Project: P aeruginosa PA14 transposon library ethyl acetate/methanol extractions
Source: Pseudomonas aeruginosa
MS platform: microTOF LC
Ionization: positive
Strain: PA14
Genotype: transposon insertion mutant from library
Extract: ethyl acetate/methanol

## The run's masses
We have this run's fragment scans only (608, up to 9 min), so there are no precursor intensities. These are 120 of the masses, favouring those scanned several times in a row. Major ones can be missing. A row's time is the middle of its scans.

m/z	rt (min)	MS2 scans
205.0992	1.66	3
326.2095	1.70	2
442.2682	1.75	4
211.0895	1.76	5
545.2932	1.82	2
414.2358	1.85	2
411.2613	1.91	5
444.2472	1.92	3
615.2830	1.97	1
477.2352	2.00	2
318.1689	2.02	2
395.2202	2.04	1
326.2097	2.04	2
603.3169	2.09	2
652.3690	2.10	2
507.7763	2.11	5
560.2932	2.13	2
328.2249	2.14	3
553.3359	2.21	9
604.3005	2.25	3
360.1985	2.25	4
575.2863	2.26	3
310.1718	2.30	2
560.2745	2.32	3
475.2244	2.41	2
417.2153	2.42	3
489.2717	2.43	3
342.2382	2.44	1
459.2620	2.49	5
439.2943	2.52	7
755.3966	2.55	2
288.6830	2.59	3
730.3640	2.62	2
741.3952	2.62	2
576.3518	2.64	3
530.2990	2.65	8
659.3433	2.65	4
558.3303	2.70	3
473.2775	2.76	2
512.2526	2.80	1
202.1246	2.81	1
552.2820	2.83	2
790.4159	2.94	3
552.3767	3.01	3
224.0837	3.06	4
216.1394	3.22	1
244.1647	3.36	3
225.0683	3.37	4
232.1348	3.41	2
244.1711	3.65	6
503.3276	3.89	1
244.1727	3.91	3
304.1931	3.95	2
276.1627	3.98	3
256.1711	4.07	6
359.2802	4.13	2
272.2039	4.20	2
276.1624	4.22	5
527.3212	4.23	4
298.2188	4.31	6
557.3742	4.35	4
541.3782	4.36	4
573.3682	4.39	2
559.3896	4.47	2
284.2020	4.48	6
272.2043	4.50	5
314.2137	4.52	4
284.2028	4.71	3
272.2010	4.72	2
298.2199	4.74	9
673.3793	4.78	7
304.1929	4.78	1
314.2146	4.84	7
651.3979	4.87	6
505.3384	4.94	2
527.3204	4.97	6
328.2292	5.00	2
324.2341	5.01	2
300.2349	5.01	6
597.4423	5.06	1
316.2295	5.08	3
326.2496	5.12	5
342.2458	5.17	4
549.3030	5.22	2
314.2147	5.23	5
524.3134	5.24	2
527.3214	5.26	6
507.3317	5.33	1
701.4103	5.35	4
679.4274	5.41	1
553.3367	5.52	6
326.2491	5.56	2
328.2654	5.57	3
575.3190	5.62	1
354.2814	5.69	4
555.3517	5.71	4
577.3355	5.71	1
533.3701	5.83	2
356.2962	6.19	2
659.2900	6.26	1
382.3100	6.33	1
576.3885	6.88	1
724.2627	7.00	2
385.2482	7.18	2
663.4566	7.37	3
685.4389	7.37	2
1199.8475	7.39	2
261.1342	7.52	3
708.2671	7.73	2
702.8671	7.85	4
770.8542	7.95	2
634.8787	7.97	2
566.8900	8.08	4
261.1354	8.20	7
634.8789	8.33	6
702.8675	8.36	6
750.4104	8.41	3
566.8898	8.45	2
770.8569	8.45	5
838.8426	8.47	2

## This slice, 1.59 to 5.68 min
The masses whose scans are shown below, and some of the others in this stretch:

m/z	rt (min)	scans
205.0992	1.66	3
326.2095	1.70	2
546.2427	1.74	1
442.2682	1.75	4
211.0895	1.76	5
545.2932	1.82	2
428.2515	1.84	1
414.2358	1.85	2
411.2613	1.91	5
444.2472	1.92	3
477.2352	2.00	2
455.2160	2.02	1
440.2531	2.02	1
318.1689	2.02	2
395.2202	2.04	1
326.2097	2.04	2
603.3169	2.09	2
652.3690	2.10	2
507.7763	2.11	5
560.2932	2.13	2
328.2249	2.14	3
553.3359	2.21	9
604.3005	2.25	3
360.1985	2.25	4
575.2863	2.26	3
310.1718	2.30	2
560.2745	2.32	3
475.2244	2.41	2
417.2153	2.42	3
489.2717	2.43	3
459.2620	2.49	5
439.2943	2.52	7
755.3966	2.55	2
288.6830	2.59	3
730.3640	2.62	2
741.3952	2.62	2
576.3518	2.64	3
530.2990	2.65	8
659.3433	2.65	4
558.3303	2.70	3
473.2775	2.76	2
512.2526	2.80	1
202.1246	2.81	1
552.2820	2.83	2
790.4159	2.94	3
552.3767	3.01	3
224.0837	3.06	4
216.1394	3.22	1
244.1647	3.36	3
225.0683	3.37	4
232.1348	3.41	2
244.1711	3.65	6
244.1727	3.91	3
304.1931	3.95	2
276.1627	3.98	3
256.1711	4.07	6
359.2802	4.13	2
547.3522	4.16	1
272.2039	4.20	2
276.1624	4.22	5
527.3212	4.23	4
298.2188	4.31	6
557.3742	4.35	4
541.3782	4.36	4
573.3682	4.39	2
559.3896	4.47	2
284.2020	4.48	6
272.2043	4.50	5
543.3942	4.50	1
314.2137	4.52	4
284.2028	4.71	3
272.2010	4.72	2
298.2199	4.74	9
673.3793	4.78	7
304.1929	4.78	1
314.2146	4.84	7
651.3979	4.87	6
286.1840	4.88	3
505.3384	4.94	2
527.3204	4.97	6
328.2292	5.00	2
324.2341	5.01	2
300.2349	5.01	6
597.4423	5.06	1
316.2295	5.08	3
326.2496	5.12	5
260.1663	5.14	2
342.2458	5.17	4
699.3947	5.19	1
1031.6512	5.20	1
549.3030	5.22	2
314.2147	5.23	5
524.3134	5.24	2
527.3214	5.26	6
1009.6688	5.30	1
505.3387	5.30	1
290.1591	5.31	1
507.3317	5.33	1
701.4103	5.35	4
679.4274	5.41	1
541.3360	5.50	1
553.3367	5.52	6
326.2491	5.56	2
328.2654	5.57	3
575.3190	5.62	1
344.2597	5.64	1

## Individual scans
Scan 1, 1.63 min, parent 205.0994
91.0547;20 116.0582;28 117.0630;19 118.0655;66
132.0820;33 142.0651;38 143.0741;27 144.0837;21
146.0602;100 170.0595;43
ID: [M+H]+ of C11H12N2O2; best candidate, uncertain: Tryptophan, NC(Cc1c[nH]c2ccccc12)C(=O)O. Class: Indoles and derivatives.
Ranked candidates for C11H12N2O2 [M+H]+: Tryptophan, NC(Cc1c[nH]c2ccccc12)C(=O)O, p=69% | something else, p=31%
Fragment ions: 91.0547 C7H7+ | 118.0655 C8H8N+ loss of C3H5NO2 | 132.0820 C9H10N+ loss of C2H3NO2 | 142.0651 C10H8N+ loss of CH5NO2 | 146.0602 C9H8NO+ loss of C2H5NO | 170.0595 C11H8NO+ loss of H2O + NH3

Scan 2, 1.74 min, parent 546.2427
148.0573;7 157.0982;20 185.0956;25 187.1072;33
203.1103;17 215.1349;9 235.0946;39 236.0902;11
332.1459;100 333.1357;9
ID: C22H36N5O11+; most likely C22H35N5O11 as [M+H]+. No structure assigned. Class: Polypeptides. This scan alone may not settle the call.
Ranked candidates for C22H35N5O11 [M+H]+: CC(C)C(NC(=O)C(N)CC(=O)O)C(=O)N1CCCC1C(=O)NC(CO)C(=O)NC(CCC(=O)O)C(=O)O (in silico), p=19% | something else, p=81%
Fragment ions: 157.0982 C7H13N2O2+ | 185.0956 C13H13O+ | 187.1072 C8H15N2O3+

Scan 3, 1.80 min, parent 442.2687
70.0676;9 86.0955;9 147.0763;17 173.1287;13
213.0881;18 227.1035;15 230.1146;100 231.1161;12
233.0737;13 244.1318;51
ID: C20H36N5O6+; most likely C20H35N5O6 as [M+H]+. No structure assigned.
Ranked candidates for C20H35N5O6 [M+H]+: CCC(C)C(N)C(=O)NC(C(=O)N1CCCC1C(=O)NC(CC(N)=O)C(=O)O)C(C)C (in silico), p=6% | CC(C)CC(N)C(=O)NC(C(=O)N1CCCC1C(=O)NC(CC(N)=O)C(=O)O)C(C)C (in silico), p=4% | something else, p=90%
Fragment ions: 86.0955 C5H12N+ | 147.0763 C5H11N2O3+ | 173.1287 C8H17N2O2+ | 213.0881 C9H13N2O4+ | 227.1035 C10H15N2O4+ | 230.1146 C9H16N3O4+ | 233.0737 C15H9N2O+ | 244.1318 C10H18N3O4+

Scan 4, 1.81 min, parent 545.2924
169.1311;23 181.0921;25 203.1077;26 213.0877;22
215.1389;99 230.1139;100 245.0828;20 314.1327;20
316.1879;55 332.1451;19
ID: C23H41N6O9+; most likely C23H40N6O9 as [M+H]+. No structure assigned. This scan alone may not settle the call.
Ranked candidates for C23H40N6O9 [M+H]+: CC(C)C(NC(=O)C1CCCN1C(=O)C(NC(=O)C(CCC(N)=O)NC(=O)C(N)C(C)O)C(C)O)C(=O)O (in silico), p=15% | something else, p=85%
Fragment ions: 181.0921 C4H13N4O4+ | 203.1077 C13H15O2+ | 215.1389 C10H19N2O3+ | 230.1139 C9H16N3O4+ | 332.1451 C13H22N3O7+

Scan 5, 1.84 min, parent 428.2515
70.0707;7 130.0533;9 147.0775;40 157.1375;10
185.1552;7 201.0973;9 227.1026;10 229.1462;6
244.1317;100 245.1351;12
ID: Tentative composition C19H34N5O6+.
Ranked candidates for C19H33N5O6 [M+H]+: CCC(C)C(NC(=O)C(C)N)C(=O)N1CCCC1C(=O)NC(CCC(N)=O)C(=O)O (in silico), p=9% | CC(C)CC(NC(=O)C(C)N)C(=O)N1CCCC1C(=O)NC(CCC(N)=O)C(=O)O (in silico), p=4% | something else, p=87%
Fragment ions: 147.0775 C5H11N2O3+ | 185.1552 C11H21O2+ | 201.0973 C7H13N4O3+ | 227.1026 C10H15N2O4+ | 229.1462 C13H17N4+ | 244.1317 C10H18N3O4+

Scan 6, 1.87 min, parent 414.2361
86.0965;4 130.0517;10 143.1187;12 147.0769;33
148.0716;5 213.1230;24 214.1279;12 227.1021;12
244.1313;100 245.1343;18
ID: C18H32N5O6+; most likely C18H31N5O6 as [M+H]+. No structure assigned. Class: Polypeptides. This scan alone may not settle the call.
Fragment ions: 143.1187 C7H15N2O+ | 147.0769 C5H11N2O3+ | 148.0716 C4H10N3O3+ | 213.1230 C10H17N2O3+ | 227.1021 C10H15N2O4+

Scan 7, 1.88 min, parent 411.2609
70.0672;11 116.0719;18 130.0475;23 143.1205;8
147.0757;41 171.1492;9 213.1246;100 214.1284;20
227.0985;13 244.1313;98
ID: C20H35N4O5+; most likely C20H34N4O5 as [M+H]+. No structure assigned.
Ranked candidates for C20H34N4O5 [M+H]+: CC(C)C(N)C(=O)NC(C(=O)N1CCCC1C(=O)N1CCCC1C(=O)O)C(C)C, p=16% | something else, p=84%
Fragment ions: 116.0719 C5H10NO2+ | 147.0757 C5H11N2O3+ | 171.1492 C9H19N2O+ | 213.1246 C10H17N2O3+ | 244.1313 C10H18N3O4+

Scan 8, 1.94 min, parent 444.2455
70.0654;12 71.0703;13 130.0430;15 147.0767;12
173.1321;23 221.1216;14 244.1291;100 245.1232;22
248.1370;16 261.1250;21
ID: C19H34N5O7+; most likely C19H33N5O7 as [M+H]+. No structure assigned. This scan alone may not settle the call.
Fragment ions: 70.0654 C4H8N+ | 147.0767 C5H11N2O3+ | 173.1321 C13H17+ | 244.1291 C10H18N3O4+ | 245.1232 C9H17N4O4+

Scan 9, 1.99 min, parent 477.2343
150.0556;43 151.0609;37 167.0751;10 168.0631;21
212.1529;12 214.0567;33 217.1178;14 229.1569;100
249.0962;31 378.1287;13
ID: C20H37N4O7S+; most likely C20H36N4O7S as [M+H]+. No structure assigned. This scan alone may not settle the call.
Fragment ions: 150.0556 C8H8NO2+ | 167.0751 C6H15O3S+ | 217.1178 C9H17N2O4+ | 378.1287 C14H24N3O7S+ loss of C6H13N

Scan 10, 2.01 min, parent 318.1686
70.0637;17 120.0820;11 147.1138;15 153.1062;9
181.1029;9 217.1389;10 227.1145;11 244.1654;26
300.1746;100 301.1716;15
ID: Tentative composition C18H24NO4+. This scan alone may not settle the call. Much of the strong signal is not assigned to this ion.

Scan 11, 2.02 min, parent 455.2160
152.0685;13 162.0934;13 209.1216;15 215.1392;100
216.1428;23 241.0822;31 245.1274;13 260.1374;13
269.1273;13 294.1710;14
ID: Composition C20H31N4O8+; not identified further. This scan alone may not settle the call.
Ranked candidates for C20H32N4O9 [M+H-H2O]+: CC(C)C(NC(=O)C1CCCN1C(=O)C(CCC(=O)O)NC(=O)C(N)CCC(=O)O)C(=O)O (in silico), p=17% | something else, p=83%
Fragment ions: 215.1392 C10H19N2O3+ | 241.0822 C10H13N2O5+ | 245.1274 C14H17N2O2+ | 260.1374 C14H18N3O2+ | 269.1273 C11H17N4O4+ | 294.1710 C16H24NO4+

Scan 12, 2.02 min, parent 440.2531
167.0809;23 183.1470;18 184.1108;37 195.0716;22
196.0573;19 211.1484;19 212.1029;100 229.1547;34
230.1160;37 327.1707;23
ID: C20H34N5O6+; most likely C20H33N5O6 as [M+H]+. No structure assigned. This scan alone may not settle the call.
Ranked candidates for C20H33N5O6 [M+H]+: CCC(C)C(N)C(=O)N1CCCC1C(=O)NC(CC(N)=O)C(=O)N1CCCC1C(=O)O (in silico), p=5% | CC(C)CC(N)C(=O)N1CCCC1C(=O)NC(CC(N)=O)C(=O)N1CCCC1C(=O)O (in silico), p=5% | something else, p=90%
Fragment ions: 167.0809 C8H11N2O2+ | 184.1108 C13H14N+ | 195.0716 C4H11N4O5+ | 196.0573 C4H10N3O6+ | 211.1484 C16H19+ | 212.1029 C9H14N3O3+ | 229.1547 C11H21N2O3+ | 327.1707 C19H23N2O3+

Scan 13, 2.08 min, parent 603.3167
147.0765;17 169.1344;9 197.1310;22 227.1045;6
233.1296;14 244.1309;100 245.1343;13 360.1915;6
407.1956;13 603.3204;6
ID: [M+H]+ of C29H42N6O8; probably CC(C)C(N)C(=O)N1CCCC1C(=O)NC(Cc1ccc(O)cc1)C(=O)N1CCCC1C(=O)NC(CCC(N)=O)C(=O)O or a near isomer. Class: Polypeptides.
Fragment ions: 147.0765 C5H11N2O3+ | 169.1344 C9H17N2O+ | 197.1310 C15H17+ | 603.3204 precursor

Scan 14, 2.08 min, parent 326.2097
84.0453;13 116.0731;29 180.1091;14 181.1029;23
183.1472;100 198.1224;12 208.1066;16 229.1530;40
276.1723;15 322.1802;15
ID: Tentative composition C16H28N3O4+. This scan alone may not settle the call.
Ranked candidates for C16H27N3O4 [M+H]+: Ile-Pro-Pro, CCC(C)C(N)C(=O)N1CCCC1C(=O)N1CCCC1C(=O)O, p=20% | Leu-Pro-Pro, CC(C)CC(N)C(=O)N1CCCC1C(=O)N1CCCC1C(=O)O, p=19% | something else, p=61%
Fragment ions: 84.0453 C4H6NO+ | 181.1029 C14H13+ | 183.1472 C10H19N2O+ | 198.1224 C9H16N3O2+ | 208.1066 C10H14N3O2+ | 229.1530 C11H21N2O3+ loss of C5H7NO | 276.1723 C15H22N3O2+

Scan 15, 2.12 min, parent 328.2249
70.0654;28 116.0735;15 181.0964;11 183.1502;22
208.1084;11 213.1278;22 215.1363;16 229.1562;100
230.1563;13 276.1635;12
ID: Tentative composition C16H30N3O4+.
Ranked candidates for C16H29N3O4 [M+H]+: Diprotin B, CC(C)CC(NC(=O)C1CCCN1C(=O)C(N)C(C)C)C(=O)O, p=20% | CCC(C)C(NC(=O)C1CCCN1C(=O)C(N)C(C)C)C(=O)O, p=10% | Ile-Pro-Val, CCC(C)C(N)C(=O)N1CCCC1C(=O)NC(C(=O)O)C(C)C, p=8% | something else, p=62%
Fragment ions: 70.0654 C4H8N+ | 181.0964 C9H13N2O2+ | 183.1502 C10H19N2O+ | 213.1278 C15H17O+ | 229.1562 C11H21N2O3+ loss of C5H9NO | 230.1563 C15H20NO+

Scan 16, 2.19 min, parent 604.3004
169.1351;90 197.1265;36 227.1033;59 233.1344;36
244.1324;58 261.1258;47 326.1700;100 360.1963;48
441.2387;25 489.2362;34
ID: [M+H]+ of C29H41N5O9; probably beta-casochemotide-1, CC(C)C(NC(=O)C1CCCN1C(=O)C(N)Cc1ccc(O)cc1)C(=O)NC(CCC(=O)O)C(=O)N1CCCC1C(=O)O or a near isomer. Class: Polypeptides.
Fragment ions: 169.1351 C9H17N2O+ | 227.1033 C10H15N2O4+ | 233.1344 C18H17+ | 244.1324 C15H18NO2+ | 489.2362 C24H33N4O7+

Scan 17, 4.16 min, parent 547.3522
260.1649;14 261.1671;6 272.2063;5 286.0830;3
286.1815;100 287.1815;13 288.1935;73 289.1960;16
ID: Tentative composition C34H47N2O4+. This ion alone may not settle the call.
Fragment ions: 260.1649 C16H22NO2+ | 286.1815 C18H24NO2+ | 287.1815 C22H23+ | 288.1935 C18H26NO2+

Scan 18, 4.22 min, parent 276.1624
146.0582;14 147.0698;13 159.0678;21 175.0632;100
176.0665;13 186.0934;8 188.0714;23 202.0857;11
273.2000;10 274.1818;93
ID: C16H22NO3+; most likely C16H21NO3 as [M+H]+. No structure assigned. This scan alone may not settle the call.
Ranked candidates: 2-heptyl-1,3-dihydroxyquinolin-4-one, CCCCCCCc1c(O)c(=O)c2ccccc2n1O as [M+H]+, p=10% | 1-hydroxy-2-(7-hydroxyheptyl)quinolin-1-ium-4-ol, OCCCCCCCc1cc(O)c2ccccc2[n+]1O as [M+H]+, p=8% | 3-hydroxy-2-(7-hydroxyheptyl)-1H-quinolin-4-one, OCCCCCCCc1nc2ccccc2c(O)c1O as [M+H]+ (in silico), p=8% | something else, p=74%
Fragment ions: 146.0582 C9H8NO+ | 186.0934 C12H12NO+ loss of C4H10O2 | 188.0714 C11H10NO2+ loss of C5H12O | 202.0857 C12H12NO2+ loss of C4H10O

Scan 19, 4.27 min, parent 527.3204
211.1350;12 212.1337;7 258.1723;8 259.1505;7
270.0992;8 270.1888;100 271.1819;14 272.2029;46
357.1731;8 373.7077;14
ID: Tentative composition C26H48NaO9+. This scan alone may not settle the call. Much of the strong signal is not assigned to this ion.

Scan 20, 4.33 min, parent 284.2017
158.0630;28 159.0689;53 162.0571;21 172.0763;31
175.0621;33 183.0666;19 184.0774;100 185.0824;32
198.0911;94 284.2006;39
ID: C19H26NO+; most likely C19H25NO as [M+H]+. No structure assigned.
Fragment ions: 172.0763 C11H10NO+ | 184.0774 C12H10NO+ | 198.0911 C13H12NO+ loss of C6H14 | 284.2006 precursor

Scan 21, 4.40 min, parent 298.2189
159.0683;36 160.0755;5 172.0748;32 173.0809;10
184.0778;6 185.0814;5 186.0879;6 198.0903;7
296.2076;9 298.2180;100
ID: Tentatively CCCCCCCCC=CCc1cc(=O)c2ccccc2[nH]1 or a related isomer (C20H27NO, [M+H]+). Class: Quinolines and derivatives.
Ranked candidates for C20H27NO [M+H]+: CCCCCCCCC=CCc1cc(=O)c2ccccc2[nH]1, p=50% | 2-[(E)-dec-1-enyl]-1-methylquinolin-4-one, CCCCCCCCC=Cc1cc(=O)c2ccccc2n1C, p=6% | 2-octyl-1-prop-1-enylquinolin-4-one, CC=Cn1c(CCCCCCCC)cc(=O)c2ccccc21, p=4% | something else, p=40%
Fragment ions: 160.0755 C10H10NO+ | 172.0748 C11H10NO+ | 184.0778 C12H10NO+ | 198.0903 C13H12NO+ | 298.2180 precursor

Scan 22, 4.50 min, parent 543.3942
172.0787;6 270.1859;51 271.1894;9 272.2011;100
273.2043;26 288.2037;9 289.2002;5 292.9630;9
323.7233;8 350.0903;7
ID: Tentative composition C36H51N2O2+.
Fragment ions: 270.1859 C18H24NO+ | 272.2011 C18H26NO+

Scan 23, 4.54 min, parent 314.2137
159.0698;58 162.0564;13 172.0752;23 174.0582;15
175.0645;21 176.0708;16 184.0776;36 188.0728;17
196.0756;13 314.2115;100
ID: C20H28NO2+; most likely C20H27NO2 as [M+H]+. No structure assigned.
Fragment ions: 162.0564 C9H8NO2+ | 172.0752 C11H10NO+ | 176.0708 C10H10NO2+ | 184.0776 C12H10NO+ | 188.0728 C11H10NO2+

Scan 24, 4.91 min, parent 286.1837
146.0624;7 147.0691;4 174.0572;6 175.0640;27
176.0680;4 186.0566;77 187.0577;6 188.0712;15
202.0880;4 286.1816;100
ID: Likely calcium adduct ion: CaC17H28N+.

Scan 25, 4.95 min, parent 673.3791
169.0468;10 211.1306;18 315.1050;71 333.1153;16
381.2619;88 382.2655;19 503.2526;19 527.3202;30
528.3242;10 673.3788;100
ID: Tentatively Rha-Rha-C10-C10, CCCCCCCC(CC(=O)O)OC(=O)CC(CCCCCCC)OC1OC(C)C(O)C(O)C1OC1OC(C)C(O)C(O)C1O or a related isomer (C32H58O13, [M+Na]+).
Fragment ions: 169.0468 C6H10NaO4+ | 503.2526 C24H39O11+ | 673.3788 precursor

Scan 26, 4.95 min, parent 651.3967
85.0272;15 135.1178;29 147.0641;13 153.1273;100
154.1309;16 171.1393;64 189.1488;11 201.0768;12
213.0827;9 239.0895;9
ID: Tentatively Rha-Rha-C10-C10, CCCCCCCC(CC(=O)O)OC(=O)CC(CCCCCCC)OC1OC(C)C(O)C(O)C1OC1OC(C)C(O)C(O)C1O or a related isomer (C32H58O13, [M+H]+). Class: Fatty Acyls.
Fragment ions: 85.0272 C4H5O2+ | 135.1178 C10H15+ | 147.0641 C6H11O4+ | 153.1273 C10H17O+ | 171.1393 C10H19O2+ | 189.1488 C10H21O3+ | 201.0768 C9H13O5+ | 239.0895 C12H15O5+

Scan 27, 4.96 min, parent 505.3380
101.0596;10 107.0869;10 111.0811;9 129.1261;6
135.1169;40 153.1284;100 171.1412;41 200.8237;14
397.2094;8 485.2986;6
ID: [M+H]+ of C26H48O9; probably Rha-C10-C10, CCCCCCCC(CC(=O)O)OC(=O)CC(CCCCCCC)OC1OC(C)C(O)C(O)C1O or a near isomer. Class: Fatty Acyls.
Fragment ions: 101.0596 C5H9O2+ | 107.0869 C8H11+ | 111.0811 C7H11O+ | 129.1261 C8H17O+ | 135.1169 C10H15+ | 153.1284 C10H17O+

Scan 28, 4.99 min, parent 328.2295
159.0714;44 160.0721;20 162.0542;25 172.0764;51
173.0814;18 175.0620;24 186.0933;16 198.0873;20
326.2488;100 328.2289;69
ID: C21H30NO2+; most likely C21H29NO2 as [M+H]+. No structure assigned. Much of the strong signal is not assigned to this ion.

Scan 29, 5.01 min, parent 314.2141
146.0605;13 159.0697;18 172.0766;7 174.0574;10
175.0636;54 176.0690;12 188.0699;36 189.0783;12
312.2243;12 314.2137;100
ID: C20H28NO2+; most likely C20H27NO2 as [M+H]+. No structure assigned.
Ranked candidates for C20H27NO2 [M+H]+: CCCCCCCCCC=Cc1cc(=O)c2ccccc2n1O (in silico), p=15% | something else, p=85%
Fragment ions: 146.0605 C9H8NO+ | 172.0766 C11H10NO+ | 188.0699 C11H10NO2+ | 314.2137 precursor

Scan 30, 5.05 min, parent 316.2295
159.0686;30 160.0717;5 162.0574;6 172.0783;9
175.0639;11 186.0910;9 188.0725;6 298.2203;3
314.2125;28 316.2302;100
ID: Tentative composition C20H30NO2+.
Fragment ions: 186.0910 C12H12NO+ | 188.0725 C11H10NO2+ | 316.2302 precursor

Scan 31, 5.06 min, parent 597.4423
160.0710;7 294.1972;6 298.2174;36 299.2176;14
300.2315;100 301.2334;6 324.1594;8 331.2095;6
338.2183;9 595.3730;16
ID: C40H57N2O2+; most likely C40H56N2O2 as [M+H]+. No structure assigned. This scan alone may not settle the call.
Ranked candidates for C40H56N2O2 [M+H]+: CC1CC(=O)C=C2CCC3C4CCC(=NN=C5CCC6C7CCC8=CC(=O)CC(C)C8(C)C7CCC56C)C4(C)CCC3C21C, p=32% | CCCCCCCCCCc1cnc2c(O)c(CCc3ccc4cc(CCCCCCCCCC)cnc4c3O)ccc2c1, p=4% | something else, p=64%
Fragment ions: 298.2174 C20H28NO+ | 300.2315 C20H30NO+ | 331.2095 C24H27O+

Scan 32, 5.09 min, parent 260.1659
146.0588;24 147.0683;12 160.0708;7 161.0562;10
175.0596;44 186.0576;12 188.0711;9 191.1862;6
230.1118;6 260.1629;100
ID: Tentative composition C16H22NO2+. This scan alone may not settle the call.

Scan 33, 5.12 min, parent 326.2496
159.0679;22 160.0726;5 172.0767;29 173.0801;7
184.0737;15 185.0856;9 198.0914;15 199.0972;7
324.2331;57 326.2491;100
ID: C22H32NO+; most likely C22H31NO as [M+H]+. No structure assigned. Class: Quinolines and derivatives.
Fragment ions: 172.0767 C11H10NO+ | 198.0914 C13H12NO+ | 326.2491 precursor

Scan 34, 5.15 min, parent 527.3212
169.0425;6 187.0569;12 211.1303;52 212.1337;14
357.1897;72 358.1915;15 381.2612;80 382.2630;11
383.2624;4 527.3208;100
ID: [M+Na]+ of C26H48O9; probably Rha-C10-C10, CCCCCCCC(CC(=O)O)OC(=O)CC(CCCCCCC)OC1OC(C)C(O)C(O)C1O or a near isomer. Class: Fatty Acyls.
Fragment ions: 187.0569 C6H12NaO5+ | 381.2612 C20H38NaO5+ | 527.3208 precursor

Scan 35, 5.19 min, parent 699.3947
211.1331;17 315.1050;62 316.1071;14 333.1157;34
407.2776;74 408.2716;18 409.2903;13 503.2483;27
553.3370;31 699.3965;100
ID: C34H60NaO13+; most likely C34H60O13 as [M+Na]+. No structure assigned. Class: Fatty Acyls.
Ranked candidates for C34H60O13 [M+Na]+: CCCCCCCC=CC(CC(=O)O)OC(=O)CC(CCCCCCC)OC1OC(C)C(O)C(O)C1OC1OC(C)C(O)C(O)C1O (in silico), p=12% | something else, p=88%
Fragment ions: 211.1331 C12H19O3+ | 699.3965 precursor

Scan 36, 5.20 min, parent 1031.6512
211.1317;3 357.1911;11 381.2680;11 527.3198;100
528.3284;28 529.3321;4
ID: Appears at about the same time as scan 34, and together they fit one molecule, C26H48O9, as [M+Na]+ there and [2M+Na]+ here. That would make the ion C52H96NaO18+.

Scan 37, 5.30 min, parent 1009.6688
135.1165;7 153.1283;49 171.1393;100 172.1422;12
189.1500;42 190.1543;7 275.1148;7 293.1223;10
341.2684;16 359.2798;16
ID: Tentative composition C52H97O18+.
Fragment ions: 135.1165 C10H15+ | 153.1283 C10H17O+ | 171.1393 C10H19O2+ | 189.1500 C10H21O3+ | 275.1148 C12H19O7+ | 293.1223 C12H21O8+ | 341.2684 C20H37O4+ | 359.2798 C20H39O5+

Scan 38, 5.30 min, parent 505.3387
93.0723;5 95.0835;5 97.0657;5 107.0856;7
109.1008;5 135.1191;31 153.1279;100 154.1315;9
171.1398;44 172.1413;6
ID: Appears at about the same time as scan 34, and the two masses fit one molecule, C26H48O9, as [M+Na]+ there and [M+H]+ here. [M+H]+ of C26H48O9; probably Rha-C10-C10, CCCCCCCC(CC(=O)O)OC(=O)CC(CCCCCCC)OC1OC(C)C(O)C(O)C1O or a near isomer. Class: Fatty Acyls.
Fragment ions: 97.0657 C6H9O+ | 107.0856 C8H11+ | 109.1008 C8H13+ | 153.1279 C10H17O+ | 171.1398 C10H19O2+

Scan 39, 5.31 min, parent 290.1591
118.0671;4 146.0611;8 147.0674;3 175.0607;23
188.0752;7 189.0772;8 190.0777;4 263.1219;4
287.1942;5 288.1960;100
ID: Tentative composition C14H20N5O2+. Much of the strong signal is not assigned to this ion.

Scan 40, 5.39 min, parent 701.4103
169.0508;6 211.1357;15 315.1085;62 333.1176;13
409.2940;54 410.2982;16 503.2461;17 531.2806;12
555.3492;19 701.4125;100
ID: Tentatively CCCCCCCCCC(CC(=O)O)OC(=O)CC(CCCCCCC)OC1OC(C)C(O)C(O)C1OC1OC(C)C(O)C(O)C1O or a related isomer (C34H62O13, [M+Na]+). Class: Fatty Acyls.
Ranked candidates for C34H62O13 [M+Na]+: CCCCCCCCCC(CC(=O)O)OC(=O)CC(CCCCCCC)OC1OC(C)C(O)C(O)C1OC1OC(C)C(O)C(O)C1O, p=38% | something else, p=62%
Fragment ions: 169.0508 C8H9O4+ | 555.3492 C28H52NaO9+ | 701.4125 precursor

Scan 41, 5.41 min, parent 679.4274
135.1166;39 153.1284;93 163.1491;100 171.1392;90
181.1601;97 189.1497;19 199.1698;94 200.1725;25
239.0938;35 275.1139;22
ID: Appears at about the same time as scan 40, and the two masses fit one molecule, C34H62O13, as [M+Na]+ there and [M+H]+ here. From this scan alone: Tentatively CCCCCCCCCC(CC(=O)OC(CCCCCCC)CC(=O)O)OC1OC(C)C(O)C(O)C1OC1OC(C)C(O)C(O)C1O or a related isomer (C34H62O13, [M+H]+). Class: Fatty Acyls.
Ranked candidates for C34H62O13 [M+H]+: CCCCCCCCCC(CC(=O)OC(CCCCCCC)CC(=O)O)OC1OC(C)C(O)C(O)C1OC1OC(C)C(O)C(O)C1O, p=17% | CCCCCCCCCC(CC(=O)O)OC(=O)CC(CCCCCCC)OC1OC(C)C(O)C(O)C1OC1OC(C)C(O)C(O)C1O, p=14% | something else, p=69%
Fragment ions: 135.1166 C10H15+ | 153.1284 C10H17O+ | 163.1491 C12H19+ | 171.1392 C10H19O2+ | 181.1601 C12H21O+ | 189.1497 C10H21O3+ | 199.1698 C12H23O2+ | 239.0938 C12H15O5+ | 275.1139 C12H19O7+

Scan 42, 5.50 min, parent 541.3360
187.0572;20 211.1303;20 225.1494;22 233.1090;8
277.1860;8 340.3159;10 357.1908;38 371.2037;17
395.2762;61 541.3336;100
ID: C27H50NaO9+; most likely C27H50O9 as [M+Na]+. No structure assigned. Class: Fatty Acyls. This scan alone may not settle the call.
Ranked candidates for C27H50O9 [M+Na]+: CCCCCCCCC(CC(=O)OC(CCCCCCC)CC(=O)O)OC1OC(C)C(O)C(O)C1O, p=6% | CCCCCCCCC(CC(=O)O)OC(=O)CC(CCCCCCC)OC1OC(C)C(O)C(O)C1O (in silico), p=5% | something else, p=89%
Fragment ions: 187.0572 C6H12NaO5+ | 225.1494 C13H21O3+ | 395.2762 C21H40NaO5+ | 541.3336 precursor

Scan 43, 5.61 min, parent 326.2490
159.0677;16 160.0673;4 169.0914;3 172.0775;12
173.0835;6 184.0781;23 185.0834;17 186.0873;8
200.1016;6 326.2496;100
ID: C22H32NO+; most likely C22H31NO as [M+H]+. No structure assigned.

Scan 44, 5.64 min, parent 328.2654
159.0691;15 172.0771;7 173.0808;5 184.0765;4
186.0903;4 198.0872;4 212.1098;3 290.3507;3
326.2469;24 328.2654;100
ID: Tentative composition C22H34NO+. This scan alone may not settle the call.

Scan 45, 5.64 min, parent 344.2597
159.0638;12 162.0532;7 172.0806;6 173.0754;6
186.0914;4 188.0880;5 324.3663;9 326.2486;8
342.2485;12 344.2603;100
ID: Tentative composition C22H34NO2+. This scan alone may not settle the call.

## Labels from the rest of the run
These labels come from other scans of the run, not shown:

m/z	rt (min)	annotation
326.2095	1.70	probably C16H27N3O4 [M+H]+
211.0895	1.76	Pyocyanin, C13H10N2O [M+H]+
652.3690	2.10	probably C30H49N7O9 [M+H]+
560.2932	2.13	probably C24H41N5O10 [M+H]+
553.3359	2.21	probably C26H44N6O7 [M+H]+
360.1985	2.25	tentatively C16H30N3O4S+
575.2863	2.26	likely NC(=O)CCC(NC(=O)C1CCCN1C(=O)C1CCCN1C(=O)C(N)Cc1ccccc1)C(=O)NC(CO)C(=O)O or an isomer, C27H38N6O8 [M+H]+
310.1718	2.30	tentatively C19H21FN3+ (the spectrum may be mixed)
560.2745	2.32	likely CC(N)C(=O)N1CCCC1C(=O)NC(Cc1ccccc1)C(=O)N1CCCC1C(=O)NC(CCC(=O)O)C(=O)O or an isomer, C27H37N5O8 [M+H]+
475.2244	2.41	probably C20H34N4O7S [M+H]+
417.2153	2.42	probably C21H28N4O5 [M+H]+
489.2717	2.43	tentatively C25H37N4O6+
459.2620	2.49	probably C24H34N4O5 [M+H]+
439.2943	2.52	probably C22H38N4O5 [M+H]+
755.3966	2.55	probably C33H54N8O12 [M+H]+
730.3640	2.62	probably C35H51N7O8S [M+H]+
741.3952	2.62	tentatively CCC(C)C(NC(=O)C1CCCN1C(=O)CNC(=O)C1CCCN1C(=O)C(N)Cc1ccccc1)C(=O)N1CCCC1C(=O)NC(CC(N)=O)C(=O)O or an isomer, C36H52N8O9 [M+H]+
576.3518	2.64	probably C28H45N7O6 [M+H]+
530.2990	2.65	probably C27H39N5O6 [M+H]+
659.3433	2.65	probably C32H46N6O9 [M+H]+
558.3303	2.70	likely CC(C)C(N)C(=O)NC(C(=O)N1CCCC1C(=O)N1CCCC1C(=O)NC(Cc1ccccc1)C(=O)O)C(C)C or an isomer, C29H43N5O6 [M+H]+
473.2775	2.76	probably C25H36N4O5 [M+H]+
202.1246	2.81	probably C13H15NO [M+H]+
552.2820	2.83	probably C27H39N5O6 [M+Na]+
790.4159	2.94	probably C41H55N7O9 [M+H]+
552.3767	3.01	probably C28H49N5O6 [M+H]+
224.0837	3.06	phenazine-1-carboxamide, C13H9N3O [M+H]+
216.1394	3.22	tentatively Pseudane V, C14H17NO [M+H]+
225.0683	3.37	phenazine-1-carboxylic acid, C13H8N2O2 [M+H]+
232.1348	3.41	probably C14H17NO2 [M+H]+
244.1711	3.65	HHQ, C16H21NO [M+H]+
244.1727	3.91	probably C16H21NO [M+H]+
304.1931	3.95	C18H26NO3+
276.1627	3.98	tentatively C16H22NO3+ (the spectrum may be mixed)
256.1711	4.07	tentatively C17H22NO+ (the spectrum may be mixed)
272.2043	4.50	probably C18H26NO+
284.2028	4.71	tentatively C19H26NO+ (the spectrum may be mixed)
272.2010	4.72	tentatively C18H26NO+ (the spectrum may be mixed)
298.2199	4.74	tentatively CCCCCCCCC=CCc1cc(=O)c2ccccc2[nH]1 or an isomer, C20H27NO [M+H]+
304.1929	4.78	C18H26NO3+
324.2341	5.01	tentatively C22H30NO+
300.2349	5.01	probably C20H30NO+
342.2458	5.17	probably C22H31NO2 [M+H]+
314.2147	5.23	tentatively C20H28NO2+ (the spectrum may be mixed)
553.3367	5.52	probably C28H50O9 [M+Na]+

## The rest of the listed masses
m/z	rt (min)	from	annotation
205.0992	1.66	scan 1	tentatively Tryptophan, C11H12N2O2 [M+H]+
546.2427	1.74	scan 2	probably C22H35N5O11 [M+H]+
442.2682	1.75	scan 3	probably C20H35N5O6 [M+H]+
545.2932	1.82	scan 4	probably C23H40N6O9 [M+H]+
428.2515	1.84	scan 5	tentatively C19H34N5O6+
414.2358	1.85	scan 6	probably C18H31N5O6 [M+H]+
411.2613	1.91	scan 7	probably C20H34N4O5 [M+H]+
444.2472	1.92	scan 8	probably C19H33N5O7 [M+H]+
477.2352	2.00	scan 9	probably C20H36N4O7S [M+H]+
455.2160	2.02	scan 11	probably C20H31N4O8+
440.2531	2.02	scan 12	probably C20H33N5O6 [M+H]+
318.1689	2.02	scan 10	tentatively C18H24NO4+ (the spectrum may be mixed)
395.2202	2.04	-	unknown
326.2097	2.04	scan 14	tentatively C16H28N3O4+
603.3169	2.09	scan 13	likely CC(C)C(N)C(=O)N1CCCC1C(=O)NC(Cc1ccc(O)cc1)C(=O)N1CCCC1C(=O)NC(CCC(N)=O)C(=O)O or an isomer, C29H42N6O8 [M+H]+
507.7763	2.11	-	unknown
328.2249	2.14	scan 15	tentatively C16H30N3O4+
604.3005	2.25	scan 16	likely beta-casochemotide-1 or an isomer, C29H41N5O9 [M+H]+
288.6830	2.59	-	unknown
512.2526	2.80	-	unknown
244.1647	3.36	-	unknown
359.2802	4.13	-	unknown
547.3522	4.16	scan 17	tentatively C34H47N2O4+
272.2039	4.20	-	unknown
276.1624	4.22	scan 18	probably C16H21NO3 [M+H]+
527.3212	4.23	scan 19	tentatively C26H48NaO9+ (the spectrum may be mixed)
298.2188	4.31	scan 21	tentatively CCCCCCCCC=CCc1cc(=O)c2ccccc2[nH]1 or an isomer, C20H27NO [M+H]+
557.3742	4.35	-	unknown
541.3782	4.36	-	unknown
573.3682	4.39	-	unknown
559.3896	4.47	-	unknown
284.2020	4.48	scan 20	probably C19H25NO [M+H]+
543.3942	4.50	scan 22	tentatively C36H51N2O2+
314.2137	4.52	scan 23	probably C20H27NO2 [M+H]+
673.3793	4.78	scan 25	tentatively Rha-Rha-C10-C10 or an isomer, C32H58O13 [M+Na]+
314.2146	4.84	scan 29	probably C20H27NO2 [M+H]+
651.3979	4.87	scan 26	tentatively Rha-Rha-C10-C10 or an isomer, C32H58O13 [M+H]+
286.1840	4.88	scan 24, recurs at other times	probably a calcium adduct ion (perhaps background, or a peak's tail)
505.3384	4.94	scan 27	likely Rha-C10-C10 or an isomer, C26H48O9 [M+H]+
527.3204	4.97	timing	probably [M+Na]+ of the molecule that gives 505.3384 (likely Rha-C10-C10 or an isomer)
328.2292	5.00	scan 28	probably C21H29NO2 [M+H]+ (the spectrum may be mixed)
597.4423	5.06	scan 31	probably C40H56N2O2 [M+H]+
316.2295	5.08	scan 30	tentatively C20H30NO2+
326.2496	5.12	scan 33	probably C22H31NO [M+H]+
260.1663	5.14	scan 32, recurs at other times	tentatively C16H22NO2+ (perhaps background, or a peak's tail)
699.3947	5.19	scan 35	probably C34H60O13 [M+Na]+
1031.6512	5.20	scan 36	probably C52H96NaO18+ (the spectrum may be mixed)
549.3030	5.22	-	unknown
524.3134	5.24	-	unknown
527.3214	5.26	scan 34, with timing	probably [M+Na]+ of the molecule that gives 505.3387 (likely Rha-C10-C10 or an isomer)
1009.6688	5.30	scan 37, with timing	probably [2M+H]+ of the molecule that gives 505.3387 (likely Rha-C10-C10 or an isomer)
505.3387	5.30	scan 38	likely Rha-C10-C10 or an isomer, C26H48O9 [M+H]+
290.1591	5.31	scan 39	tentatively C14H20N5O2+ (the spectrum may be mixed)
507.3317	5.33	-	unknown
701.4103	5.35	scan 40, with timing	tentatively CCCCCCCCCC(CC(=O)O)OC(=O)CC(CCCCCCC)OC1OC(C)C(O)C(O)C1OC1OC(C)C(O)C(O)C1O or an isomer, C34H62O13 [M+Na]+, though it may just be [M+Na]+ of the molecule that gives 679.4274 (C34H62O13)
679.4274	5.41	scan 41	tentatively CCCCCCCCCC(CC(=O)OC(CCCCCCC)CC(=O)O)OC1OC(C)C(O)C(O)C1OC1OC(C)C(O)C(O)C1O or an isomer, C34H62O13 [M+H]+
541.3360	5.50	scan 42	probably C27H50O9 [M+Na]+
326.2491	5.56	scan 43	probably C22H31NO [M+H]+
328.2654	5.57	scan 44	tentatively C22H34NO+
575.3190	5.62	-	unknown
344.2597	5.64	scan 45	tentatively C22H34NO2+

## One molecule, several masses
- At 4.94 min, 2 masses probably come from one molecule, likely Rha-C10-C10 or an isomer (C26H48O9): 505.3384 [M+H]+ and 527.3204 [M+Na]+.
- At 5.30 min, 3 masses probably come from one molecule, likely Rha-C10-C10 or an isomer (C26H48O9): 505.3387 [M+H]+, 527.3214 [M+Na]+ and 1009.6688 [2M+H]+.